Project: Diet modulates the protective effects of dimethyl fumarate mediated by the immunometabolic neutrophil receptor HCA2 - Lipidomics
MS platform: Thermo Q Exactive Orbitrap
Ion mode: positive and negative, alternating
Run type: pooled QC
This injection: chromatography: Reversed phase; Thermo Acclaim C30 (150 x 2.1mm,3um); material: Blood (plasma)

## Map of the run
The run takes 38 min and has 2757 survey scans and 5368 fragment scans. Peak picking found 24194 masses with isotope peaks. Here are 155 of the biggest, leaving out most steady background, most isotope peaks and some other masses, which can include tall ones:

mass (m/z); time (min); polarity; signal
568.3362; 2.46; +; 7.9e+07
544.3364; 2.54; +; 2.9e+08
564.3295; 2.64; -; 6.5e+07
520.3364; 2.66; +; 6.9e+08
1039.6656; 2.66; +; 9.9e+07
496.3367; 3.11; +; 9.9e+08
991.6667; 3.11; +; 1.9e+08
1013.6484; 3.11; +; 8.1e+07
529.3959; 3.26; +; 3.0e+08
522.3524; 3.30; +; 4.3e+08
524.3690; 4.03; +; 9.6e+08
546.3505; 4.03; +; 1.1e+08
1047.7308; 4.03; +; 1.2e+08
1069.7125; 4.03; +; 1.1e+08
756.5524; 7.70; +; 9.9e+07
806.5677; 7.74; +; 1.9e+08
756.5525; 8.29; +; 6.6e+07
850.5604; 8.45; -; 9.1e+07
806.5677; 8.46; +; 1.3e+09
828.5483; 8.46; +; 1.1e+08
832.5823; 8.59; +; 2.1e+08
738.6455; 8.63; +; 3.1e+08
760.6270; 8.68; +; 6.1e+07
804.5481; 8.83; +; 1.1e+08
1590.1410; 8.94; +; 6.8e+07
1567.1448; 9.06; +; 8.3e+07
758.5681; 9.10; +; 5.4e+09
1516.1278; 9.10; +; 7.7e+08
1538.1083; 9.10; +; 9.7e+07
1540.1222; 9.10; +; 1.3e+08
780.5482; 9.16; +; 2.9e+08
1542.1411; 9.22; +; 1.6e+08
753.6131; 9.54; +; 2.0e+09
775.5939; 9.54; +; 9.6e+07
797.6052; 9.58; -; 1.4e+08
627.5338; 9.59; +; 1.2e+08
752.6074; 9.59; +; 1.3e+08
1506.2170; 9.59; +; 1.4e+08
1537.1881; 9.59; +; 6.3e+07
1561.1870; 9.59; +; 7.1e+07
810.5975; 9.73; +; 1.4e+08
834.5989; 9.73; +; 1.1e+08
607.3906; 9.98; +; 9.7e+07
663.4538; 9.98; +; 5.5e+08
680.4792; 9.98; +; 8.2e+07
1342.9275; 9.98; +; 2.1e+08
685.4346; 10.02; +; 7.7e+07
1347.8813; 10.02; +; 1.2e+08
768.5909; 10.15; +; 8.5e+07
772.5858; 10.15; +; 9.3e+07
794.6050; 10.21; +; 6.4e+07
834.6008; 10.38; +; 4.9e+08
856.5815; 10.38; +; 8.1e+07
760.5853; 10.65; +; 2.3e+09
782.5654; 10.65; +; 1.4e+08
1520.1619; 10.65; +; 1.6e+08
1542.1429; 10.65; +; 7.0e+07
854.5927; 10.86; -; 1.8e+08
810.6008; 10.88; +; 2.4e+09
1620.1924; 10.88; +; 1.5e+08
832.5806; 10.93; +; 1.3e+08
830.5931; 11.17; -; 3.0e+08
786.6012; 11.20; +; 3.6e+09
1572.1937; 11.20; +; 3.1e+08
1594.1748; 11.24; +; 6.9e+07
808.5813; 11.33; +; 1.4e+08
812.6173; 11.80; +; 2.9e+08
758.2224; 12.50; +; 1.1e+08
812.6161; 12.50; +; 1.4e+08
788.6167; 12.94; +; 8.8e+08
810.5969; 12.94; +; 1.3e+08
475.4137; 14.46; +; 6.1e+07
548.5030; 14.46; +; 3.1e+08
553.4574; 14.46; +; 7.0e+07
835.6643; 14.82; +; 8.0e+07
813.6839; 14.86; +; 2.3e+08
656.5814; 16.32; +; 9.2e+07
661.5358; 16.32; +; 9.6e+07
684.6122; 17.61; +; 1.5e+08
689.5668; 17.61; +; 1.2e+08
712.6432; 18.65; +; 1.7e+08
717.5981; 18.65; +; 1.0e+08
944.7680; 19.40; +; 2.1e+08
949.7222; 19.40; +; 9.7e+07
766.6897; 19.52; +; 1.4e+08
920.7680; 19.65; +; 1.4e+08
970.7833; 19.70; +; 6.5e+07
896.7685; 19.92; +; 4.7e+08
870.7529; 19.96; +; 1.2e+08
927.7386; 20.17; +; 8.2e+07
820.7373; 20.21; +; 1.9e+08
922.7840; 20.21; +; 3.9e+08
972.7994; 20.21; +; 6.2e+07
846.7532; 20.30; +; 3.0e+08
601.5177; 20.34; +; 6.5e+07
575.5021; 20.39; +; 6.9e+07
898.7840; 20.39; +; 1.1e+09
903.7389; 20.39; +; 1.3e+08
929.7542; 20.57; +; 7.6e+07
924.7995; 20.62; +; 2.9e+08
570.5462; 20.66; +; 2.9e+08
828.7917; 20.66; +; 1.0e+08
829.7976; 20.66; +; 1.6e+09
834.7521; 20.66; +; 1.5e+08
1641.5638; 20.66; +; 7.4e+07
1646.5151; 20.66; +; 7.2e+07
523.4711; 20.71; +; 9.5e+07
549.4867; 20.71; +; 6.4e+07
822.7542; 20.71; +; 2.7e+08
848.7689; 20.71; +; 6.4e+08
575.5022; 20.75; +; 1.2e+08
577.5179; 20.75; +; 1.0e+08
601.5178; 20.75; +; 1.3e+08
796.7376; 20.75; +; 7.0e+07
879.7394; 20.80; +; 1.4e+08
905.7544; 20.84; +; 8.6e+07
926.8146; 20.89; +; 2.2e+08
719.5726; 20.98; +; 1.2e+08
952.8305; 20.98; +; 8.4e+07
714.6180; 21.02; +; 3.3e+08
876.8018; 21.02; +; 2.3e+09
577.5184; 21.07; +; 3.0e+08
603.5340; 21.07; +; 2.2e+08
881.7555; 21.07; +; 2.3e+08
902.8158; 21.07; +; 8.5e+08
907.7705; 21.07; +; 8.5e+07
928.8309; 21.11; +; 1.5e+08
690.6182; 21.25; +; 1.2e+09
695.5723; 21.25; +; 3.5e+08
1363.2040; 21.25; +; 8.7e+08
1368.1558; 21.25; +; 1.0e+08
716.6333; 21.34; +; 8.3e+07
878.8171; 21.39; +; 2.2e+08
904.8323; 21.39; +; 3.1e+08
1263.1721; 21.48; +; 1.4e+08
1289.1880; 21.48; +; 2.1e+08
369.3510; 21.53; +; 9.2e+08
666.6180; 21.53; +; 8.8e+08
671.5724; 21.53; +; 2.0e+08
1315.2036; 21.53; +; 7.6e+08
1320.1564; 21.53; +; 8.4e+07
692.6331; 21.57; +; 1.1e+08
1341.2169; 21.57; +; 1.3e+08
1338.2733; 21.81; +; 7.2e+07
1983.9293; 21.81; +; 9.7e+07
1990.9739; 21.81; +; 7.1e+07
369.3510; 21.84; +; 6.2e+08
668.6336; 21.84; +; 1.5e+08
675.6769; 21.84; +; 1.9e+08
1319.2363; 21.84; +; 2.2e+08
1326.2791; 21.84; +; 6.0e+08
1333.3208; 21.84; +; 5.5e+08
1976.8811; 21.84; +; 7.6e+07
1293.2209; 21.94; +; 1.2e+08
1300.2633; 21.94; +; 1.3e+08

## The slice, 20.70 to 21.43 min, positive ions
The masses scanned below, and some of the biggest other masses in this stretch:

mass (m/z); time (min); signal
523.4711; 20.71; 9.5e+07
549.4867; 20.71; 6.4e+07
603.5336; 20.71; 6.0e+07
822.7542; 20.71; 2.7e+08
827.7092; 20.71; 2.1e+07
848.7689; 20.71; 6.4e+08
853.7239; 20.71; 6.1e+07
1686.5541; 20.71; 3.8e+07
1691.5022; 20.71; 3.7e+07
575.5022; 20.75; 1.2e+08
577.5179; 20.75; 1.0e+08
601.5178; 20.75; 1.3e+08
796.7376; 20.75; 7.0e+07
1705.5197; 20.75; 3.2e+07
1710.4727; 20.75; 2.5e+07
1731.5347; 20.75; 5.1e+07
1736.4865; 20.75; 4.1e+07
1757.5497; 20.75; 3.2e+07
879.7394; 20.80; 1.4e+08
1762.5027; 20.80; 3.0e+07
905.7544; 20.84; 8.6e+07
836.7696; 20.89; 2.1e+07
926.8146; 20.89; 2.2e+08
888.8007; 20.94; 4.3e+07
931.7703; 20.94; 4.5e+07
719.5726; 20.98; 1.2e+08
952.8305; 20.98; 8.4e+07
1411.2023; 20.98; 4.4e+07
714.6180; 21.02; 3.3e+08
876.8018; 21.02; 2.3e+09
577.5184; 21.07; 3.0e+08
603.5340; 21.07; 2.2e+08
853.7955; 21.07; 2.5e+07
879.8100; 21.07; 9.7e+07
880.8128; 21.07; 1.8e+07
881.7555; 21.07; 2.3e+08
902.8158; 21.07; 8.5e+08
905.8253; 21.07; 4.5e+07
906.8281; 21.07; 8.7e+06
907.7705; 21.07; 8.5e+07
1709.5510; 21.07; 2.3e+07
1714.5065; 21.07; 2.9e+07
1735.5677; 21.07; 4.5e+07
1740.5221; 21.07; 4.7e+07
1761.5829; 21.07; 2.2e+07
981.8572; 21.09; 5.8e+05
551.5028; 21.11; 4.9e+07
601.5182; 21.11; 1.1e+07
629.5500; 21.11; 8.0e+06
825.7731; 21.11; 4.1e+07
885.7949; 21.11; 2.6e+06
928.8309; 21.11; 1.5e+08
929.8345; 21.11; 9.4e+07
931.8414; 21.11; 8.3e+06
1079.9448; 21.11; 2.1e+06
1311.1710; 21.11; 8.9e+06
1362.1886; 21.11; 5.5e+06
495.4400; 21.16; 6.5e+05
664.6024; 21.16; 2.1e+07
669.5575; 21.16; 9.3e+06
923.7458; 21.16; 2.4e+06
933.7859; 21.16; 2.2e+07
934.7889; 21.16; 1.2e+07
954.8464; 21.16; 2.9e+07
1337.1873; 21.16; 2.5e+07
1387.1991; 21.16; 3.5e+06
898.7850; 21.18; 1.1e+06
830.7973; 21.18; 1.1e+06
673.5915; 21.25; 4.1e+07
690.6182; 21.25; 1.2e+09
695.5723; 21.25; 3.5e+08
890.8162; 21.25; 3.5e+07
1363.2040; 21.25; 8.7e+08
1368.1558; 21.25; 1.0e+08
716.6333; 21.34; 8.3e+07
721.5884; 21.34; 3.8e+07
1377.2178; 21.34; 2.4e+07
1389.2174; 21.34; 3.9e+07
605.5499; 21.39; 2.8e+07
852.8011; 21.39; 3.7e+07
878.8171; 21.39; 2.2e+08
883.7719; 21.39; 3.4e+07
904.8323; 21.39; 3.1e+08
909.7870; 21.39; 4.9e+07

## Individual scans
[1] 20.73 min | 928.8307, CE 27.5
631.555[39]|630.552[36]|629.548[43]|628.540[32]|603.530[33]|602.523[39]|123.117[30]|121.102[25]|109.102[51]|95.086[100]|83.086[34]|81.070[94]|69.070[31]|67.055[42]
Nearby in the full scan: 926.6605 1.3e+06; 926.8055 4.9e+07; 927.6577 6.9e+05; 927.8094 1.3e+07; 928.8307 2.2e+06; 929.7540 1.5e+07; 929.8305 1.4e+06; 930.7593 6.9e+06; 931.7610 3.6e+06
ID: Tentative composition C59H110NO6+. Confidence 0.65.
Fragment ions:
  631.555: C40H73NO4+•
  630.552: C40H72NO4+
  629.548: C41H73O4+
  628.540: C41H72O4+•
  123.117: C9H15+
  121.102: C9H13+
  109.102: C8H13+
  95.086: C7H11+
  83.086: C6H11+
  81.070: C6H9+
  69.070: C5H9+
  67.055: C5H7+

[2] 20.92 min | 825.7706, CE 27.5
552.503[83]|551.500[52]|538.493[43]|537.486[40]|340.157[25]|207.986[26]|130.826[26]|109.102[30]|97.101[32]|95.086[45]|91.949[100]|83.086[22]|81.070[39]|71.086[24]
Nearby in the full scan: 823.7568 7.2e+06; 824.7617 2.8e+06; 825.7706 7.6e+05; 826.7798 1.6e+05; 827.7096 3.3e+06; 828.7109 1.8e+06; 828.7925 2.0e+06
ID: No confident formula. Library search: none.

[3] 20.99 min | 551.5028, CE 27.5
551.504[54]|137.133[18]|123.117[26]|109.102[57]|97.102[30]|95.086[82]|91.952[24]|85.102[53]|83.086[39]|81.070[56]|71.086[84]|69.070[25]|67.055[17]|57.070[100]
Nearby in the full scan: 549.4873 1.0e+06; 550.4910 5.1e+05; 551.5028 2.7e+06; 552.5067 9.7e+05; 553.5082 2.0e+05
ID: Tentative composition C35H67O4+.
Fragment ions:
  551.504: C35H67O4+ (precursor)
  137.133: C10H17+
  123.117: C9H15+
  109.102: C8H13+
  97.102: C7H13+
  95.086: C7H11+
  85.102: C6H13+
  83.086: C6H11+
  81.070: C6H9+
  71.086: C5H11+
  69.070: C5H9+
  67.055: C5H7+
  57.070: C4H9+

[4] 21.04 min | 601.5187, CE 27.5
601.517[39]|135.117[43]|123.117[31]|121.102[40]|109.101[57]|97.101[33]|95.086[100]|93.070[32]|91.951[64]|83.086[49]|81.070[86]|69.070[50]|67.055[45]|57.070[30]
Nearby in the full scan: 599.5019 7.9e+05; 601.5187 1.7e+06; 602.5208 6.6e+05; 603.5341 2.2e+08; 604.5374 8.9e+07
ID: C39H69O4+; most likely C39H70O5 as [M+H-H2O]+. No structure assigned. Confidence 0.88. Class: Glycerolipids.
Fragment ions:
  601.517: C39H69O4+ (precursor)
  135.117: C10H15+
  123.117: C9H15+
  121.102: C9H13+
  109.101: C8H13+
  97.101: C7H13+
  95.086: C7H11+
  93.070: C7H9+
  83.086: C6H11+
  81.070: C6H9+
  69.070: C5H9+
  67.055: C5H7+
  57.070: C4H9+

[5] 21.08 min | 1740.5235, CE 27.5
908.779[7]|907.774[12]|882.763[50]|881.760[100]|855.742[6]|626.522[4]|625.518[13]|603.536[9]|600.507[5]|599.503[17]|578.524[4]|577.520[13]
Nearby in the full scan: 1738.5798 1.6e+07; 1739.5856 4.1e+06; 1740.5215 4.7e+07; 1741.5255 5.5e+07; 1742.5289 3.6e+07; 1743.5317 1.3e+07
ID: The ion is C110H204NaO12+. This ion alone may not settle the call. Much of the strong signal is not assigned to this ion.

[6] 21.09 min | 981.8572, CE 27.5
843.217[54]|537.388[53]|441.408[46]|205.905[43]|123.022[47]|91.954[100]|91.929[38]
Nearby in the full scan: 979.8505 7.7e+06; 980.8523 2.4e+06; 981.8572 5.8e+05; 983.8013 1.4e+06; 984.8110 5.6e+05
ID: Tentative composition C62H113N2O6+. This ion alone may not settle the call. Much of the strong signal is not assigned to this ion.

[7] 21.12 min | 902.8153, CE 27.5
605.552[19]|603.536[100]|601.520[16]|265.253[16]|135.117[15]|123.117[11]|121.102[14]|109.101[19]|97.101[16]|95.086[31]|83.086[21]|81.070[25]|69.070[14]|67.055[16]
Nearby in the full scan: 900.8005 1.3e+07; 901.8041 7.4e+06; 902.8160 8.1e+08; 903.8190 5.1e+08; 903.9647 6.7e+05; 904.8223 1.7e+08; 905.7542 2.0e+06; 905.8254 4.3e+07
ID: [M+NH4]+ of TG 54:3, C57H104O6 (rule-based lipid annotation). Sum composition; the individual chains are not resolved.
Fragment ions:
  605.552: C39H73O4+
  603.536: C39H71O4+
  601.520: C39H69O4+
  265.253: C18H33O+
  135.117: C10H15+
  123.117: C9H15+
  121.102: C9H13+
  109.101: C8H13+
  97.101: C7H13+
  95.086: C7H11+
  83.086: C6H11+
  81.070: C6H9+
  69.070: C5H9+
  67.055: C5H7+

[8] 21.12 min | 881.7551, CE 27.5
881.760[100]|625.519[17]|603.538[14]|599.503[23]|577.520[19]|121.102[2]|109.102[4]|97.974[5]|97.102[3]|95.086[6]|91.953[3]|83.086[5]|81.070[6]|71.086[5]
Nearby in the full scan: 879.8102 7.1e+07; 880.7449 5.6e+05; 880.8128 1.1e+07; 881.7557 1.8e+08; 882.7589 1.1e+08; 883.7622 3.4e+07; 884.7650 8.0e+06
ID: C55H102NaO6+; most likely C55H102O6 as [M+Na]+. No structure assigned. Confidence 0.93. Class: Glycerolipids.
Fragment ions:
  881.760: C55H102NaO6+ (precursor)
  625.519: C39H70NaO4+
  121.102: C9H13+
  109.102: C8H13+
  97.102: C7H13+
  95.086: C7H11+
  83.086: C6H11+
  81.070: C6H9+
  71.086: C5H11+

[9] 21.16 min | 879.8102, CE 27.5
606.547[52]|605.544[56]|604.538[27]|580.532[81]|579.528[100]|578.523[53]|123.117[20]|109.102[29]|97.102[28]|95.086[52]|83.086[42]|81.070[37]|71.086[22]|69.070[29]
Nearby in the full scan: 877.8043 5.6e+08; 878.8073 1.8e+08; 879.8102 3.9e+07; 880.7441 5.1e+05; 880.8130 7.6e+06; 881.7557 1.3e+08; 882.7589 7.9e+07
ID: Tentative composition C54H107N2O6+. This ion alone may not settle the call. Confidence 0.84.
Fragment ions:
  606.547: C38H72NO4+
  605.544: C34H73N2O6+
  580.532: C36H70NO4+
  123.117: C9H15+
  109.102: C8H13+
  97.102: C7H13+
  95.086: C7H11+
  83.086: C6H11+
  81.070: C6H9+
  71.086: C5H11+
  69.070: C5H9+

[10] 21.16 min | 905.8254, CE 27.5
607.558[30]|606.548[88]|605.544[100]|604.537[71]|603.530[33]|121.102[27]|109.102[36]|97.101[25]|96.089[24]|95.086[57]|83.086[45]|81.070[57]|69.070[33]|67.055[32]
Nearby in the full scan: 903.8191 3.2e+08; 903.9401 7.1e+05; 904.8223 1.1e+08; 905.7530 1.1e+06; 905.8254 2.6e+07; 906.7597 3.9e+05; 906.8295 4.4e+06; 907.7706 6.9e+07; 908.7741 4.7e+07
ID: The ion is C56H109N2O6+. This ion alone may not settle the call. Confidence 0.95.
Fragment ions:
  606.548: C38H72NO4+
  605.544: C34H73N2O6+
  603.530: C34H71N2O6+
  121.102: C9H13+
  109.102: C8H13+
  97.101: C7H13+
  95.086: C7H11+
  83.086: C6H11+
  81.070: C6H9+
  69.070: C5H9+
  67.055: C5H7+

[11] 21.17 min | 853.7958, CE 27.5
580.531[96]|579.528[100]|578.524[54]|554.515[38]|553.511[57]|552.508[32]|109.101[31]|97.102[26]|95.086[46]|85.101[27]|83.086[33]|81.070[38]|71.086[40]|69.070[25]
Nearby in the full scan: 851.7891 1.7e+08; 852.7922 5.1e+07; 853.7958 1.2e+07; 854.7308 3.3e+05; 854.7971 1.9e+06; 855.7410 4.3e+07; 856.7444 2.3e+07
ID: No confident formula. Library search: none.

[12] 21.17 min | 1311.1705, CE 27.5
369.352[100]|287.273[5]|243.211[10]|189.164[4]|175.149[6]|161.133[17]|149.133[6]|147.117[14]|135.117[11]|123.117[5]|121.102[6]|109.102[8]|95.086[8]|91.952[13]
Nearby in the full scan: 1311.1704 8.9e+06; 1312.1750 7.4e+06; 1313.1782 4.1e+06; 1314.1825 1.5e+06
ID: Tentatively the lipid CE 18:3 (C45H74O2, [2M+NH4]+). This ion alone may not settle the call. Confidence 0.52.
Fragment ions:
  369.352: C27H45+
  287.273: C21H35+
  243.211: C18H27+
  189.164: C14H21+
  175.149: C13H19+
  161.133: C12H17+
  149.133: C11H17+
  147.117: C11H15+
  135.117: C10H15+
  123.117: C9H15+
  121.102: C9H13+
  109.102: C8H13+
  95.086: C7H11+

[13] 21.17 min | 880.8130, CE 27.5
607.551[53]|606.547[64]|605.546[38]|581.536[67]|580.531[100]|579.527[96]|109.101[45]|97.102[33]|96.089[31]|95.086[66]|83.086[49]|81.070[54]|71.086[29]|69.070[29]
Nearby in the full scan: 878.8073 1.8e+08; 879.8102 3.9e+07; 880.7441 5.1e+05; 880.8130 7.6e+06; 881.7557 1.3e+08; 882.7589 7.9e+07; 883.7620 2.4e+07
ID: No confident formula. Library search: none.

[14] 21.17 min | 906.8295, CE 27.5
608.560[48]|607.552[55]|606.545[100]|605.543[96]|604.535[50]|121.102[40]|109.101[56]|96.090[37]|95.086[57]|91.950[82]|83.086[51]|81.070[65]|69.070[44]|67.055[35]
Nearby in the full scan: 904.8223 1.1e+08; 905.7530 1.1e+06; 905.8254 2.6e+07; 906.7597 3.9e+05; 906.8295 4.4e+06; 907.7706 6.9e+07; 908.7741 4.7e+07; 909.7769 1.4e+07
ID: No confident formula. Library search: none.

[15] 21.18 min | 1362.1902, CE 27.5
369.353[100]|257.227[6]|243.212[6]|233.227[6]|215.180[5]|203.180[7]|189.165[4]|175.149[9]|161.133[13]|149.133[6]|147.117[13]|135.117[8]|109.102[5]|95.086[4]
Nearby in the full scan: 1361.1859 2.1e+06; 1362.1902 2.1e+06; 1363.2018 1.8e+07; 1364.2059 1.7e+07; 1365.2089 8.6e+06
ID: No confident formula. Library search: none.

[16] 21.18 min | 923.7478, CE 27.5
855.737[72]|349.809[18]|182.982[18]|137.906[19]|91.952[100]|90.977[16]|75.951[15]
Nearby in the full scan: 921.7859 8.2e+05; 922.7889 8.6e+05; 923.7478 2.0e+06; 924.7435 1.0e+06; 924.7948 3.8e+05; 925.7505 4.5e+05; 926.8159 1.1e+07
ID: The ion is C57H104KO6+. This ion alone may not settle the call. Much of the strong signal is not assigned to this ion.

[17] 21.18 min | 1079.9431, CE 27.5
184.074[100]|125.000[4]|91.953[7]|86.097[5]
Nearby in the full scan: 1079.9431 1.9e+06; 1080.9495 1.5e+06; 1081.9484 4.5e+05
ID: Tentative composition C65H128N2O7P+. Confidence 0.71.
Fragment ions:
  184.074: C5H15NO4P+
  125.000: C2H6O4P+
  86.097: C5H12N+

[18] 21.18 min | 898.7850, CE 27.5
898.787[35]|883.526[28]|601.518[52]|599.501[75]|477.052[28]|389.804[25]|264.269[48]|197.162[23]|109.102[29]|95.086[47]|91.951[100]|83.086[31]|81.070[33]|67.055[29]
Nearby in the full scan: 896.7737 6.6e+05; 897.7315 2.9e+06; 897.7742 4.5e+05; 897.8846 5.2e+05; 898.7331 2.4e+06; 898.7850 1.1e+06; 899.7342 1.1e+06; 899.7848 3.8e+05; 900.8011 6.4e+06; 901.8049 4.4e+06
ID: The ion is C57H104NO6+. Confidence 1.00. Class: Glycerolipids. The spectrum may be mixed.
Fragment ions:
  898.787: C57H104NO6+ (precursor)
  601.518: C39H69O4+
  599.501: C39H67O4+
  264.269: C18H34N+
  109.102: C8H13+
  95.086: C7H11+
  83.086: C6H11+
  81.070: C6H9+
  67.055: C5H7+

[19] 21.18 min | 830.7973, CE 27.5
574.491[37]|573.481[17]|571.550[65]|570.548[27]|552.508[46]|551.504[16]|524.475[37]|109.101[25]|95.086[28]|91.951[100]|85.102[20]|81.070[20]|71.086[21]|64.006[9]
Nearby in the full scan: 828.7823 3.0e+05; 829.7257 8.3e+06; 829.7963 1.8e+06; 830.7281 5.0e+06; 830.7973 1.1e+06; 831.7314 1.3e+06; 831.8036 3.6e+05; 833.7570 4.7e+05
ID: No confident formula. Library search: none. The spectrum may be mixed.

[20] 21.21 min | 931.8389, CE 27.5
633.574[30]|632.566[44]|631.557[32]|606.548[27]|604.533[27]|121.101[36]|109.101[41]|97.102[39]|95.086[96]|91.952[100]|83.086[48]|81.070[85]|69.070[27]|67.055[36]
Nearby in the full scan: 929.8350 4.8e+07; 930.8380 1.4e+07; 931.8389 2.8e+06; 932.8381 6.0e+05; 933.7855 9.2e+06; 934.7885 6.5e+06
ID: Tentative composition C58H111N2O6+. This ion alone may not settle the call. Confidence 0.87.
Fragment ions:
  633.574: C40H75NO4+•
  632.566: C40H74NO4+
  631.557: C40H73NO4+•
  606.548: C38H72NO4+
  604.533: C38H70NO4+
  121.101: C9H13+
  109.101: C8H13+
  97.102: C7H13+
  95.086: C7H11+
  83.086: C6H11+
  81.070: C6H9+
  69.070: C5H9+
  67.055: C5H7+

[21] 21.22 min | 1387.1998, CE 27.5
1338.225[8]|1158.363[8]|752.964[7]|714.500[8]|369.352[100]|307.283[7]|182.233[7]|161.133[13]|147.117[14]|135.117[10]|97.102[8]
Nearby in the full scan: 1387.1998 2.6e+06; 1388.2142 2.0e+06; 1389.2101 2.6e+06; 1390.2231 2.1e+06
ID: No confident formula. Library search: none.

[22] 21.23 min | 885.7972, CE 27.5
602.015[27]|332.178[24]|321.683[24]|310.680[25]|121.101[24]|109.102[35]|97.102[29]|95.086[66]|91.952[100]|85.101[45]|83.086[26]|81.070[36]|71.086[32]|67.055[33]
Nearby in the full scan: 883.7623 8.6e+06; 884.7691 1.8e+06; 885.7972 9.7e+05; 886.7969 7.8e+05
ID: No confident formula. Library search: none.

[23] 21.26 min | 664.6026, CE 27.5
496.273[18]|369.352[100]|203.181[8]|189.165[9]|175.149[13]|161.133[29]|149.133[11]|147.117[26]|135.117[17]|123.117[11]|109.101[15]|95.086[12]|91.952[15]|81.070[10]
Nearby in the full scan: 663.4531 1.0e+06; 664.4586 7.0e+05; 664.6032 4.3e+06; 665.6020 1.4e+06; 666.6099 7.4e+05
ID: [M+NH4]+ of CE 18:3, C45H74O2 (rule-based lipid annotation). The chain is known only by its carbons and double bonds.
Fragment ions:
  369.352: C27H45+
  203.181: C15H23+
  189.165: C14H21+
  175.149: C13H19+
  161.133: C12H17+
  149.133: C11H17+
  147.117: C11H15+
  135.117: C10H15+
  123.117: C9H15+
  109.101: C8H13+
  95.086: C7H11+
  81.070: C6H9+

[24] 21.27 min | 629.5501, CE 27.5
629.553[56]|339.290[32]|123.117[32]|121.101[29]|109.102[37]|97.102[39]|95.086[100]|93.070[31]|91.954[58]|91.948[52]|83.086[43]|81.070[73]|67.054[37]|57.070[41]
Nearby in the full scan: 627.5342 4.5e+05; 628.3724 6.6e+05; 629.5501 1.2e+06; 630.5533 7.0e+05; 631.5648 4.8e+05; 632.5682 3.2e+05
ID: This mass peaks at the same time as that of scan 1, whose fragments include this mass, so it may be a piece broken off in the ion source. Going by this scan only: Tentative composition C39H74NaO4+. This ion alone may not settle the call. Confidence 0.58.
Fragment ions:
  629.553: C39H74NaO4+ (precursor)
  123.117: C9H15+
  121.101: C9H13+
  109.102: C8H13+
  97.102: C7H13+
  95.086: C7H11+
  93.070: C7H9+
  83.086: C6H11+
  81.070: C6H9+
  67.054: C5H7+
  57.070: C4H9+

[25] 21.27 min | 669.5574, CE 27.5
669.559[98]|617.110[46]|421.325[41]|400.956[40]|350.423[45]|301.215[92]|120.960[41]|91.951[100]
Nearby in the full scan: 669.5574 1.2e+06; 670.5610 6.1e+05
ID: Appears at about the same time as scan 23, and together they fit one molecule, C45H74O2, as [M+NH4]+ there and [M+Na]+ here. So this ion is probably C45H74NaO2+.

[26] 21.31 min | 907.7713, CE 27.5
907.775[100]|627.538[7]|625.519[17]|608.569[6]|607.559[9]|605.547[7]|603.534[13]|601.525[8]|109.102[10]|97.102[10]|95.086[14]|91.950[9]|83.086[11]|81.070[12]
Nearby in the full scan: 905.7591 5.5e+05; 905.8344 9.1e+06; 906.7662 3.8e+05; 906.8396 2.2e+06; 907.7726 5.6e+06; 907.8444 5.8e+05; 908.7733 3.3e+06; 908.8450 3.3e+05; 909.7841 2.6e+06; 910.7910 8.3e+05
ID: Appears at about the same time as scan 7, and the two masses fit one molecule, C57H104O6, as [M+NH4]+ there and [M+Na]+ here. Without that clue: C59H103O6+; most likely C59H102O6 as [M+H]+. No structure assigned. Confidence 0.70.
Fragment ions:
  907.775: C59H103O6+ (precursor)
  627.538: C41H71O4+
  625.519: C41H69O4+
  605.547: C39H73O4+
  603.534: C39H71O4+
  601.525: C39H69O4+
  109.102: C8H13+
  97.102: C7H13+
  95.086: C7H11+
  83.086: C6H11+
  81.070: C6H9+

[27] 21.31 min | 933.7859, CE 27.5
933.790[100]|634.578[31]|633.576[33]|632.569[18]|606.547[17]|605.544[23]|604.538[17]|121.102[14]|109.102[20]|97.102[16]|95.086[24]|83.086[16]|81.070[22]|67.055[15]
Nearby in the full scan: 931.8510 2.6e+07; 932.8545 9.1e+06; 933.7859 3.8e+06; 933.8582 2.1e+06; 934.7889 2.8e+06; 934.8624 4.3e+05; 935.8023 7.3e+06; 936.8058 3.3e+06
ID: Tentative composition C59H106NaO6+.
Fragment ions:
  933.790: C59H106NaO6+ (precursor)
  633.576: C39H78NaO4+
  121.102: C9H13+
  109.102: C8H13+
  97.102: C7H13+
  95.086: C7H11+
  83.086: C6H11+
  81.070: C6H9+
  67.055: C5H7+

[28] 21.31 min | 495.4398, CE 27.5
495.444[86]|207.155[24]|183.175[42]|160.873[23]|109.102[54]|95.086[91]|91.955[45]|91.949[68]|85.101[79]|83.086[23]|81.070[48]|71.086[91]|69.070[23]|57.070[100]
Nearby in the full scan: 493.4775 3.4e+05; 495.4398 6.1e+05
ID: Tentative composition C31H59O4+.
Fragment ions:
  495.444: C31H59O4+ (precursor)
  183.175: C12H23O+
  109.102: C8H13+
  95.086: C7H11+
  85.101: C6H13+
  83.086: C6H11+
  81.070: C6H9+
  71.086: C5H11+
  69.070: C5H9+
  57.070: C4H9+

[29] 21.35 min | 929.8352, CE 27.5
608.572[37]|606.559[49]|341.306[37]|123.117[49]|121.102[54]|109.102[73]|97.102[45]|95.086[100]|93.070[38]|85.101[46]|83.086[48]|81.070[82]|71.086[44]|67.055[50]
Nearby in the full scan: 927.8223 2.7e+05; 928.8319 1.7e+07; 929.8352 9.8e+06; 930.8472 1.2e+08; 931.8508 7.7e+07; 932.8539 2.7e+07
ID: The ion is C59H110NO6+. Confidence 0.97. Class: Glycerolipids. What was isolated is the M+1 isotope of that ion.

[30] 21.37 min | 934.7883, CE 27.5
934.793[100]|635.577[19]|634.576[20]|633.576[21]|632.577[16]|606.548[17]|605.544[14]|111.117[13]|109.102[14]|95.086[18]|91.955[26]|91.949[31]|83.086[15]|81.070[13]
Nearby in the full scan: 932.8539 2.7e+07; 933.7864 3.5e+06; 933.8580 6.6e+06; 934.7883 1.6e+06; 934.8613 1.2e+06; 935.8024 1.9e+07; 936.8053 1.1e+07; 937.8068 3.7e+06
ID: Tentative composition C59H106NaO6+. What was isolated is the M+1 isotope of that ion. Confidence 0.65.

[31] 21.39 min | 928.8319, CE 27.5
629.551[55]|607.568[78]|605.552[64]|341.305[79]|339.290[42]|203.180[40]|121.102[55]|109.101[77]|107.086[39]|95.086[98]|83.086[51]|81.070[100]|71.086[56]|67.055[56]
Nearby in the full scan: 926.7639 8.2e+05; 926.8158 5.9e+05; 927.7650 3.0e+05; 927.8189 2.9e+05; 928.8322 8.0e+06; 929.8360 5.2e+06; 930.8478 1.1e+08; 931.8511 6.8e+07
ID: Lipid: TG 56:4 (C59H106O6, [M+NH4]+). Sum composition; the individual chains are not resolved.
Fragment ions:
  629.551: C41H73O4+
  607.568: C39H75O4+
  605.552: C39H73O4+
  341.305: C21H41O3+
  339.290: C21H39O3+
  203.180: C15H23+
  121.102: C9H13+
  109.101: C8H13+
  107.086: C8H11+
  95.086: C7H11+
  83.086: C6H11+
  81.070: C6H9+
  71.086: C5H11+
  67.055: C5H7+

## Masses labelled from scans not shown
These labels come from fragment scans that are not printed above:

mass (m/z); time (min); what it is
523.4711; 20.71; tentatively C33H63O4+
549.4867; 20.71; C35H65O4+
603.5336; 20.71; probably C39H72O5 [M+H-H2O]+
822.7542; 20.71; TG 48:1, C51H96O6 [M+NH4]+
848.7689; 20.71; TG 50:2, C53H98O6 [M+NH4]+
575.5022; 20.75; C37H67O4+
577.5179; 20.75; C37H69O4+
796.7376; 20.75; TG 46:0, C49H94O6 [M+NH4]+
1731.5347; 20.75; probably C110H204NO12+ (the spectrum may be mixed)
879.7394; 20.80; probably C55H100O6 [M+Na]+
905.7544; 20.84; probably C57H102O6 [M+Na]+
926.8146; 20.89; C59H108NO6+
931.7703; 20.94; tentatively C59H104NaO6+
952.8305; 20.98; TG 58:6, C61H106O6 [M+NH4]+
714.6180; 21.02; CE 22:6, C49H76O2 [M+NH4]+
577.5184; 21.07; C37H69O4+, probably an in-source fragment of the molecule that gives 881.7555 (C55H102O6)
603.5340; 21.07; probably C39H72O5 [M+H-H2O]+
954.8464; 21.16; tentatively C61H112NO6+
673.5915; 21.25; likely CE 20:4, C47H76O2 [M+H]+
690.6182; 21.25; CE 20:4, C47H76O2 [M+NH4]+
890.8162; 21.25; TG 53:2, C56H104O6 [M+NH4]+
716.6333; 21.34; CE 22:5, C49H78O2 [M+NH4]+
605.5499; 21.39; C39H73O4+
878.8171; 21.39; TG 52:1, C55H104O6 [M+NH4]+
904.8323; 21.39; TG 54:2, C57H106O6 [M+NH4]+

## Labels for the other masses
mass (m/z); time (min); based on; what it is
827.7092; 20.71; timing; probably [M+Na]+ of the molecule that gives 822.7542 (TG 48:1)
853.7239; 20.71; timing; probably [M+Na]+ of the molecule that gives 848.7689 (TG 50:2)
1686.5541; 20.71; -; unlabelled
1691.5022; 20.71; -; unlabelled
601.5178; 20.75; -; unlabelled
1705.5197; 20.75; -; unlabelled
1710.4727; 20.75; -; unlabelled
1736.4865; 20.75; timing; probably [2M+Na]+ of the molecule that gives 879.7394 (C55H100O6)
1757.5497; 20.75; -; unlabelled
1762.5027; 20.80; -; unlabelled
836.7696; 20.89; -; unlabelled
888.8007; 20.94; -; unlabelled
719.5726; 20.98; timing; probably [M+Na]+ of the molecule that gives 714.6180 (CE 22:6)
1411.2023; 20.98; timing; probably [2M+NH4]+ of the molecule that gives 714.6180 (CE 22:6)
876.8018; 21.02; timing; probably [M+NH4]+ of the molecule that gives 881.7555 (C55H102O6)
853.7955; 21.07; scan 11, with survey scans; probably an isotope peak of 850.7859
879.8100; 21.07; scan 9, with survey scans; probably an isotope peak of 876.8018, and not the ion that its scan alone suggests
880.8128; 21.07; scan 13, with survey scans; probably an isotope peak of 876.8018
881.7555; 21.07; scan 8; probably C55H102O6 [M+Na]+
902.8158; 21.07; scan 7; TG 54:3, C57H104O6 [M+NH4]+
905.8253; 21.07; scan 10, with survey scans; probably an isotope peak of 902.8158, and not the ion that its scan alone suggests
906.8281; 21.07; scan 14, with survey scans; probably an isotope peak of 902.8158
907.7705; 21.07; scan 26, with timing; probably C59H102O6 [M+H]+, though it may just be [M+Na]+ of the molecule that gives 902.8158 (TG 54:3)
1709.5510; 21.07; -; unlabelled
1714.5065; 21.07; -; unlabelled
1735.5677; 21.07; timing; probably [2M+NH4]+ of the molecule that gives 881.7555 (C55H102O6)
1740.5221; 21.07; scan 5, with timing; probably [2M+Na]+ of the molecule that gives 881.7555 (C55H102O6)
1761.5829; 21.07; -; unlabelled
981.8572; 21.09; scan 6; tentatively C62H113N2O6+ (the spectrum may be mixed)
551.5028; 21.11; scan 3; tentatively C35H67O4+
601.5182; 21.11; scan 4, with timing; C39H69O4+, probably an in-source fragment of the molecule that gives 902.8158 (TG 54:3)
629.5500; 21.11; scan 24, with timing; C39H74NaO4+, probably an in-source fragment of the molecule that gives 928.8309 (TG 56:4)
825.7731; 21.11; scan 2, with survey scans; probably an isotope peak of 824.7697
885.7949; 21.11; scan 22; unlabelled
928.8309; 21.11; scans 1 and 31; TG 56:4, C59H106O6 [M+NH4]+
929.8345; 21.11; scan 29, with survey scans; probably an isotope peak of 928.8309
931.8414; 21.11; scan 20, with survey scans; probably an isotope peak of 928.8309, and not the ion that its scan alone suggests
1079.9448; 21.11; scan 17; tentatively C65H128N2O7P+
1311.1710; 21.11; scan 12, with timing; probably [2M+NH4]+ of the molecule that gives 664.6024 (CE 18:3)
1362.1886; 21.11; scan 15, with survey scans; probably an isotope peak of 1361.1860
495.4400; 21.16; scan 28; tentatively C31H59O4+
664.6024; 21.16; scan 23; CE 18:3, C45H74O2 [M+NH4]+
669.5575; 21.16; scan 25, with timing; probably [M+Na]+ of the molecule that gives 664.6024 (CE 18:3)
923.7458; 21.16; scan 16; probably C57H104KO6+ (the spectrum may be mixed)
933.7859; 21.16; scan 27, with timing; probably [M+Na]+ of the molecule that gives 928.8309 (TG 56:4)
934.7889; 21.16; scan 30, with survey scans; probably an isotope peak of 933.7859
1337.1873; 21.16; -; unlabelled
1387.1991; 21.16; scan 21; unlabelled
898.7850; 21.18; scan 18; C57H104NO6+ (the spectrum may be mixed)
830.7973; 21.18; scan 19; unlabelled
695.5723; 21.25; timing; probably [M+Na]+ of the molecule that gives 690.6182 (CE 20:4)
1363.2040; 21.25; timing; probably [2M+NH4]+ of the molecule that gives 690.6182 (CE 20:4)
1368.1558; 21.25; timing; probably [2M+Na]+ of the molecule that gives 690.6182 (CE 20:4)
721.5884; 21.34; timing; probably [M+Na]+ of the molecule that gives 716.6333 (CE 22:5)
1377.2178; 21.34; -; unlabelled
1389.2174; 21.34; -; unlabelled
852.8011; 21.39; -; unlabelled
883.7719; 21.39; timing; probably [M+Na]+ of the molecule that gives 878.8171 (TG 52:1)
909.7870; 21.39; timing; probably [M+Na]+ of the molecule that gives 904.8323 (TG 54:2)

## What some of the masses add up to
- At 20.71 min, 2 masses probably come from one molecule, TG 50:2 (C53H98O6): 848.7689 [M+NH4]+ and 853.7239 [M+Na]+.
- At 20.71 min, 2 masses probably come from one molecule, TG 48:1 (C51H96O6): 822.7542 [M+NH4]+ and 827.7092 [M+Na]+.
- At 20.80 min, 2 masses probably come from one molecule, C55H100O6: 879.7394 [M+Na]+ and 1736.4865 [2M+Na]+.
- At 21.02 min, 3 masses probably come from one molecule, CE 22:6 (C49H76O2): 714.6180 [M+NH4]+, 719.5726 [M+Na]+ and 1411.2023 [2M+NH4]+.
- At 21.07 min, 2 masses probably come from one molecule, TG 54:3 (C57H104O6): 902.8158 [M+NH4]+ and 601.5182 fragment.
- At 21.07 min, 5 masses probably come from one molecule, C55H102O6: 881.7555 [M+Na]+, 876.8018 [M+NH4]+, 1740.5221 [2M+Na]+, 1735.5677 [2M+NH4]+ and 577.5184 fragment.
- At 21.11 min, 3 masses probably come from one molecule, TG 56:4 (C59H106O6): 928.8309 [M+NH4]+, 933.7859 [M+Na]+ and 629.5500 fragment.
- At 21.16 min, 3 masses probably come from one molecule, CE 18:3 (C45H74O2): 664.6024 [M+NH4]+, 669.5575 [M+Na]+ and 1311.1710 [2M+NH4]+.
- At 21.25 min, 4 masses probably come from one molecule, CE 20:4 (C47H76O2): 690.6182 [M+NH4]+, 695.5723 [M+Na]+, 1368.1558 [2M+Na]+ and 1363.2040 [2M+NH4]+.
- At 21.34 min, 2 masses probably come from one molecule, CE 22:5 (C49H78O2): 716.6333 [M+NH4]+ and 721.5884 [M+Na]+.
- At 21.39 min, 2 masses probably come from one molecule, TG 54:2 (C57H106O6): 904.8323 [M+NH4]+ and 909.7870 [M+Na]+.
- At 21.39 min, 2 masses probably come from one molecule, TG 52:1 (C55H104O6): 878.8171 [M+NH4]+ and 883.7719 [M+Na]+.